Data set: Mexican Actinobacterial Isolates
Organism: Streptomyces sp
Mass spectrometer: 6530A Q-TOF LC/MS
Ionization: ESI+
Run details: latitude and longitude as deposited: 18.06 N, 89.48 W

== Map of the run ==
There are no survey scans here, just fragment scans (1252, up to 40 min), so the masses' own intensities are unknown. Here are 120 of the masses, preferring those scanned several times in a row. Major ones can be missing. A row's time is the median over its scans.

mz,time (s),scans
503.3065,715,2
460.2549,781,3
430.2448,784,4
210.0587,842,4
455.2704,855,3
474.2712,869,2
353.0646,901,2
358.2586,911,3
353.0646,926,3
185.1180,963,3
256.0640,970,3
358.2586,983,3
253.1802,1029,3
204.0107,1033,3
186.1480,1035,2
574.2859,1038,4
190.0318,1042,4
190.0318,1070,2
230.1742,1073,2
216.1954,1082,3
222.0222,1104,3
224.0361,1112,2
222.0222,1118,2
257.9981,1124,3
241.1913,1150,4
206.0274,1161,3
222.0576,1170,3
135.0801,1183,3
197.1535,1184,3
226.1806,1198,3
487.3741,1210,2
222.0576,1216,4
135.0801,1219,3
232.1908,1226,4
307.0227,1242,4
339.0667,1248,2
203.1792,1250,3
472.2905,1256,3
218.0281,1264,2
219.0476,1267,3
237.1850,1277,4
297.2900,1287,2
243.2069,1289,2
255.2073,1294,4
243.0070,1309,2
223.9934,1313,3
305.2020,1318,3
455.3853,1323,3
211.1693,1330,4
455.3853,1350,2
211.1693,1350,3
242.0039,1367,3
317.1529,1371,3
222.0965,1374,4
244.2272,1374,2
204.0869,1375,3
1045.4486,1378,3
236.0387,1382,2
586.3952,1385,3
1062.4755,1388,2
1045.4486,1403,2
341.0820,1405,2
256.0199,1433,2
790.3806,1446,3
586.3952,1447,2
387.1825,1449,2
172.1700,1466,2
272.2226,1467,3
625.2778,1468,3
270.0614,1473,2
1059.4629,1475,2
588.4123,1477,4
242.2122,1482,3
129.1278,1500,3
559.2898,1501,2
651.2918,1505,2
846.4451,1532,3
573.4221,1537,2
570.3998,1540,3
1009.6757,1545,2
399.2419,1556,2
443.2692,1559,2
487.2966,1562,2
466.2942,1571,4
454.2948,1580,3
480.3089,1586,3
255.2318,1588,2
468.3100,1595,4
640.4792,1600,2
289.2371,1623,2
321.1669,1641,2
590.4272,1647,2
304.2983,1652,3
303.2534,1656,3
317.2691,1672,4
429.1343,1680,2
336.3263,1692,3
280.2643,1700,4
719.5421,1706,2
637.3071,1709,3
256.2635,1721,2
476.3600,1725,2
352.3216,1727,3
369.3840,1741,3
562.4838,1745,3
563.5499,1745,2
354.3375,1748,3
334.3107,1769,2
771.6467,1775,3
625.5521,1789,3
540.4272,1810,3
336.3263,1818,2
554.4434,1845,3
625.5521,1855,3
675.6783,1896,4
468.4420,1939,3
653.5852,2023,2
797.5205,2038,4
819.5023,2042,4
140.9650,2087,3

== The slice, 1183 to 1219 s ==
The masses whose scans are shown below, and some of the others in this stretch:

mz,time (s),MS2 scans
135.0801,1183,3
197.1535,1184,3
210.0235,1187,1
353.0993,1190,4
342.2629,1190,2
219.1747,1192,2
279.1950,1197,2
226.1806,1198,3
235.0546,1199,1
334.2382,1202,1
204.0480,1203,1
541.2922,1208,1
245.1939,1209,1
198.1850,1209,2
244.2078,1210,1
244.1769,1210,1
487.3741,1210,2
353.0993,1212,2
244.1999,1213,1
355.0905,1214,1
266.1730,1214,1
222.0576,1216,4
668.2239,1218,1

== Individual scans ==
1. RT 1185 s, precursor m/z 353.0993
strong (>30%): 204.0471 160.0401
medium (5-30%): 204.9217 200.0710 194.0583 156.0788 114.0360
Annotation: Ion formula probably C16H21N2O3S2+. A better scan would help confirm this.
Ranked candidates for C16H20N2O3S2 [M+H]+: Watasemycin B, CC1SC(c2ccccc2O)=NC1C1SCC(C)(C(=O)O)N1C 29%; none of these 71%
Annotated peaks: 114.0360: C5H8NS+; 156.0788: C11H10N+; 160.0401: C9H6NO2+; 194.0583: C13H8NO+; 200.0710: C12H10NO2+; 204.0471: C11H10NOS+

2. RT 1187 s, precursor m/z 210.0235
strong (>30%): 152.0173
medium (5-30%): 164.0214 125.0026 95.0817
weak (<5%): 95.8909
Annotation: Ranked ion formulas (unconfirmed): C5H8NO8+ 0.20; C9H8NO3S+ 0.08.

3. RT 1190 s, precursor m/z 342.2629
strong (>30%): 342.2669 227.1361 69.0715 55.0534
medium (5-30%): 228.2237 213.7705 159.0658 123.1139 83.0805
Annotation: Low-mass fragments fit 69.0715 C5H9+, 55.0534 C4H7+.

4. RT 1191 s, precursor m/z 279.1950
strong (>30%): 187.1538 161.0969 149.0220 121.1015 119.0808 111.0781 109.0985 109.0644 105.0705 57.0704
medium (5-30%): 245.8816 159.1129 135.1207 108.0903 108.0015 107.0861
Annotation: Ion formula probably C17H27O3+. A better scan would help confirm this.

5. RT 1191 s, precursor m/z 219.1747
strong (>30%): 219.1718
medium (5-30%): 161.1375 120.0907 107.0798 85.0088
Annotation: Composition C15H23O+; not identified further. A better scan would help confirm this.

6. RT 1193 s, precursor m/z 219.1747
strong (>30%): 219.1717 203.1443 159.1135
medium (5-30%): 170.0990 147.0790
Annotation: Ion C15H23O+, likely [M+H]+ of C15H22O; structure open.
Annotated peaks: 147.0790: C10H11O+ loss of C5H12; 203.1443: C14H19O+ loss of CH4; 219.1717: C15H23O+ (precursor)

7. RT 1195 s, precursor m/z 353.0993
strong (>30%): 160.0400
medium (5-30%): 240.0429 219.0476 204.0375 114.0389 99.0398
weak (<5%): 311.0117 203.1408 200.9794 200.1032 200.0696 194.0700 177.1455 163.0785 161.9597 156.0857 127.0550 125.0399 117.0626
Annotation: Ion formula probably C16H21N2O3S2+.
Ranked candidates for C16H20N2O3S2 [M+H]+: Watasemycin B, CC1SC(c2ccccc2O)=NC1C1SCC(C)(C(=O)O)N1C 46%; none of these 54%
Annotated peaks: 114.0389: C5H8NS+; 160.0400: C9H6NO2+; 219.0476: C12H11O2S+

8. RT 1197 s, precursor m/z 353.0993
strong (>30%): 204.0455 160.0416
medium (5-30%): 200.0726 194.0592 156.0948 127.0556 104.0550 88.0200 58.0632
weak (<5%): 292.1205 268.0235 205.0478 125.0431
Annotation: Ion C16H21N2O3S2+, likely [M+H]+ of C16H20N2O3S2; structure open.
Ranked candidates for C16H20N2O3S2 [M+H]+: Watasemycin B, CC1SC(c2ccccc2O)=NC1C1SCC(C)(C(=O)O)N1C 37%; none of these 63%
Annotated peaks: 58.0632: C3H8N+; 88.0200: C3H6NS+; 160.0416: C6H10NO2S+; 194.0592: C13H8NO+; 204.0455: C11H10NOS+

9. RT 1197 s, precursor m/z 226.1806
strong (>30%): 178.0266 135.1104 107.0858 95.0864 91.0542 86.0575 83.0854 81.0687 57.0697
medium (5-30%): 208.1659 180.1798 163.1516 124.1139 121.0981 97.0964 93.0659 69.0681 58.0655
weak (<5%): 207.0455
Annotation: Ion formula probably C13H24NO2+.
Annotated peaks: 57.0697: C4H9+; 58.0655: C3H8N+; 69.0681: C5H9+; 81.0687: C6H9+; 83.0854: C6H11+; 91.0542: C7H7+; 95.0864: C7H11+; 107.0858: C8H11+

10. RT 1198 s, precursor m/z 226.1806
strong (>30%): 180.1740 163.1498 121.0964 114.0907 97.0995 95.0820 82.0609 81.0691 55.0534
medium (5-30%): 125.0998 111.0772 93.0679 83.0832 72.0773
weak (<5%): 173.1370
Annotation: Composition C13H24NO2+; not identified further.
Annotated peaks: 55.0534: C4H7+; 81.0691: C6H9+; 93.0679: C7H9+; 97.0995: C7H13+; 114.0907: C6H12NO+; 163.1498: C12H19+ loss of CH5NO2; 180.1740: C12H22N+ loss of CH2O2

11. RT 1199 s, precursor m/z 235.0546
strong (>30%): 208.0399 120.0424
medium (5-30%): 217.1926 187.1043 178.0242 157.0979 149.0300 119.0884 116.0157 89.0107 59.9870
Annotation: Ranked ion formulas (unconfirmed): C11H11N2O2S+ 0.19.

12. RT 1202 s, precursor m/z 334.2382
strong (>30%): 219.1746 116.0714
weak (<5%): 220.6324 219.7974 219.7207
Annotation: Ion C20H32NO3+, likely [M+H]+ of C20H31NO3; structure open.
Ranked candidates for C20H31NO3 [M+H]+: CC(C)(C)c1cc(CN2CCCC2C(=O)O)c(O)c(C(C)(C)C)c1 15%; C=CC(=O)NCCOCc1cc(C(C)(C)C)c(O)c(C(C)(C)C)c1 5%; none of these 80%
Annotated peaks: 116.0714: C5H10NO2+; 219.1746: C15H23O+

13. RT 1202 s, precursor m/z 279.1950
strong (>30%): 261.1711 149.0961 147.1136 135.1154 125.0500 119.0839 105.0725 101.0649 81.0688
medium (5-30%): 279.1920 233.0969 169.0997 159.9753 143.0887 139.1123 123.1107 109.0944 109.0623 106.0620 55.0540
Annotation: Composition C17H27O3+; not identified further.
Annotated peaks: 55.0540: C4H7+; 81.0688: C6H9+; 119.0839: C9H11+; 135.1154: C10H15+; 139.1123: C9H15O+; 149.0961: C10H13O+; 279.1920: C17H27O3+ (precursor)

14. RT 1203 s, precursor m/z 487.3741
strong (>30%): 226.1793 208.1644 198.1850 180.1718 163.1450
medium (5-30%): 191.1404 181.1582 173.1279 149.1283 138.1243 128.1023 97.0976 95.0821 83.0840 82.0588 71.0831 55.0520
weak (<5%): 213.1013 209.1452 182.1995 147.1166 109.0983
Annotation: Ion formula probably C26H51N2O6+.
Annotated peaks: 83.0840: C6H11+; 149.1283: C6H17N2O2+; 163.1450: C7H19N2O2+; 173.1279: C8H17N2O2+; 181.1582: C12H21O+; 191.1404: C8H19N2O3+; 198.1850: C12H24NO+; 226.1793: C13H24NO2+

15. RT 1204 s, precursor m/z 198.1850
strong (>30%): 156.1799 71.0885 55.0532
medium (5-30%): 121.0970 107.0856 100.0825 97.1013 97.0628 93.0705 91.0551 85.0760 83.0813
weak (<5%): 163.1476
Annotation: Composition C12H24NO+; not identified further.
Annotated peaks: 55.0532: C4H7+; 91.0551: C7H7+; 93.0705: C7H9+; 97.0628: C6H9O+; 97.1013: C7H13+; 107.0856: C8H11+

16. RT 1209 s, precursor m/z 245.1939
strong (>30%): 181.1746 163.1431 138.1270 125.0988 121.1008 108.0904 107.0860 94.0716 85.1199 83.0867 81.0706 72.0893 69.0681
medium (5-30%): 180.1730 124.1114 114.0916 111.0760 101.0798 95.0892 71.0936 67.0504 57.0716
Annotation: Low-mass fragments fit 83.0867 C6H11+, 69.0681 C5H9+, 57.0716 C4H9+.

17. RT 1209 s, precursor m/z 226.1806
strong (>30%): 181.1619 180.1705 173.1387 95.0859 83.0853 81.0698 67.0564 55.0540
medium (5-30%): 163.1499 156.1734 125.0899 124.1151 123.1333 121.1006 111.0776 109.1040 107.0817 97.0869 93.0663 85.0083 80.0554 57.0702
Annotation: Composition C13H24NO2+; not identified further.
Annotated peaks: 55.0540: C4H7+; 57.0702: C4H9+; 81.0698: C6H9+; 83.0853: C6H11+; 95.0859: C7H11+; 121.1006: C9H13+; 156.1734: C10H22N+ loss of C3H2O2

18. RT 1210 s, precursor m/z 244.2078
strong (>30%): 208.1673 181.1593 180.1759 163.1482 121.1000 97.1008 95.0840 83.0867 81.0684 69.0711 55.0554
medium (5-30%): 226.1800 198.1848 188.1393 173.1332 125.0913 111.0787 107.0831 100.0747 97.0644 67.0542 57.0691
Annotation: Ranked ion formulas (unconfirmed): C17H26N+ 0.58. Assuming C17H26N+: fragments: 180.1759 C12H22N+, 173.1332 C13H17+, 163.1482 C12H19+, 121.1000 C9H13+, 97.1008 C7H13+, 95.0840 C7H11+, 83.0867 C6H11+, 81.0684 C6H9+, 69.0711 C5H9+, 67.0542 C5H7+, 57.0691 C4H9+, 55.0554 C4H7+.

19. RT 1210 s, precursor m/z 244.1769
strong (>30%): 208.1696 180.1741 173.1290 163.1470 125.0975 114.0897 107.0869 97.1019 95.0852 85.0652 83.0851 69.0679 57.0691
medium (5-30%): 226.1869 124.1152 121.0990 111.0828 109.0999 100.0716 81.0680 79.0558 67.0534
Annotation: Low-mass fragments fit 125.0975 C8H13O+, 107.0869 C8H11+, 97.1019 C7H13+, 83.0851 C6H11+, 69.0679 C5H9+, 57.0691 C4H9+.

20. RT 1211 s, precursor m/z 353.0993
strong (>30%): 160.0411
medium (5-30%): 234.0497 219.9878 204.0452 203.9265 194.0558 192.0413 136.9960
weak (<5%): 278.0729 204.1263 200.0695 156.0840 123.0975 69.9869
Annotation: Ion C16H21N2O3S2+, likely [M+H]+ of C16H20N2O3S2; structure open.
Ranked candidates for C16H20N2O3S2 [M+H]+: Watasemycin B, CC1SC(c2ccccc2O)=NC1C1SCC(C)(C(=O)O)N1C 36%; none of these 64%
Annotated peaks: 156.0840: C8H14NS+; 160.0411: C6H10NO2S+; 204.0452: C11H10NOS+; 219.9878: C10H6NOS2+

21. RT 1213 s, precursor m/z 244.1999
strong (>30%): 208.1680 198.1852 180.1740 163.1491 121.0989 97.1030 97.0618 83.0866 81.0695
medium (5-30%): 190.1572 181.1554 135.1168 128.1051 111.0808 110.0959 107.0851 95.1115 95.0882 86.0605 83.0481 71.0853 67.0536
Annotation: Low-mass fragments fit 86.0605 C4H8NO+, 71.0853 C5H11+.

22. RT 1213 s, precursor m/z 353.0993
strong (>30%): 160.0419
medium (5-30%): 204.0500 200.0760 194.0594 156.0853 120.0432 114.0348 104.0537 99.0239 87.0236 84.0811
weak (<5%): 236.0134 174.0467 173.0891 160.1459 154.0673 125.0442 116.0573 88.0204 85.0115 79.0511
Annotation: Ion C16H21N2O3S2+, likely [M+H]+ of C16H20N2O3S2; structure open.
Ranked candidates for C16H20N2O3S2 [M+H]+: Watasemycin B, CC1SC(c2ccccc2O)=NC1C1SCC(C)(C(=O)O)N1C 36%; none of these 64%
Annotated peaks: 84.0811: C5H10N+; 104.0537: C4H10NS+; 120.0432: C7H6NO+; 156.0853: C8H14NS+; 160.0419: C6H10NO2S+; 194.0594: C13H8NO+; 200.0760: C9H14NO2S+; 204.0500: C8H14NOS2+

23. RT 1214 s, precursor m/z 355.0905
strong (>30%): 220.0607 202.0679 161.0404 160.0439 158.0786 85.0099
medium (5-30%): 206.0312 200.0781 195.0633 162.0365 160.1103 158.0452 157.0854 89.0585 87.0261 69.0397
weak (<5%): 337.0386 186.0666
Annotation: Ranked ion formulas (unconfirmed): C16H14F3N2O4+ 0.13. Low-mass fragments fit 89.0585 C4H9O2+. Commonly read as 89.0585 (polyethylene glycol unit), though other structures fit.

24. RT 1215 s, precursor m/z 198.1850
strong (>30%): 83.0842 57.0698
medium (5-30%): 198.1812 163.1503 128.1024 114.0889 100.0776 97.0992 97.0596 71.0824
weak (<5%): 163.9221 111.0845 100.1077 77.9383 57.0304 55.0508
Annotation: Composition C12H24NO+; not identified further.
Annotated peaks: 57.0698: C4H9+; 83.0842: C6H11+; 97.0992: C7H13+

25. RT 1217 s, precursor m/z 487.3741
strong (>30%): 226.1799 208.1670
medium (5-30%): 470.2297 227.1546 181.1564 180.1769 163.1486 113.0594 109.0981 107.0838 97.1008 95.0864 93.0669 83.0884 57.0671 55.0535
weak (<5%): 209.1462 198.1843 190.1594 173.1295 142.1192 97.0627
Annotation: Ion formula probably C26H51N2O6+.
Annotated peaks: 55.0535: C4H7+; 93.0669: C2H9N2O2+; 95.0864: C7H11+; 97.0627: C6H9O+; 97.1008: C7H13+; 107.0838: C8H11+; 113.0594: C6H9O2+; 163.1486: C12H19+; 181.1564: C12H21O+; 208.1670: C13H22NO+; 226.1799: C13H24NO2+; 227.1546: C15H19N2+

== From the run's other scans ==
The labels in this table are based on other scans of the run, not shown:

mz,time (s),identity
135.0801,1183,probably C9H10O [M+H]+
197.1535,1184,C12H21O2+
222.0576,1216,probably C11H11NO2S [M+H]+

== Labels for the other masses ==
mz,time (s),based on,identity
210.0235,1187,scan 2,no label
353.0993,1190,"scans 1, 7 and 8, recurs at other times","probably C16H20N2O3S2 [M+H]+ (perhaps background, or a peak's tail)"
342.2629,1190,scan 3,no label
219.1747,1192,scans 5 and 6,probably C15H22O [M+H]+
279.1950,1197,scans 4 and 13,tentatively C17H27O3+
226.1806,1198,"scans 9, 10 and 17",tentatively C13H24NO2+
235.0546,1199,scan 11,no label
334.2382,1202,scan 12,probably C20H31NO3 [M+H]+
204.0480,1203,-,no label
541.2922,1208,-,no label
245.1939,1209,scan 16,no label
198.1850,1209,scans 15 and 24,C12H24NO+
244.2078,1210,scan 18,no label
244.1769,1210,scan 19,no label
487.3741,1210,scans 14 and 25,tentatively C26H51N2O6+
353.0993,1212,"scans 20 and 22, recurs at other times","probably C16H20N2O3S2 [M+H]+ (perhaps background, or a peak's tail)"
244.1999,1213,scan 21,no label
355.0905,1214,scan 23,no label
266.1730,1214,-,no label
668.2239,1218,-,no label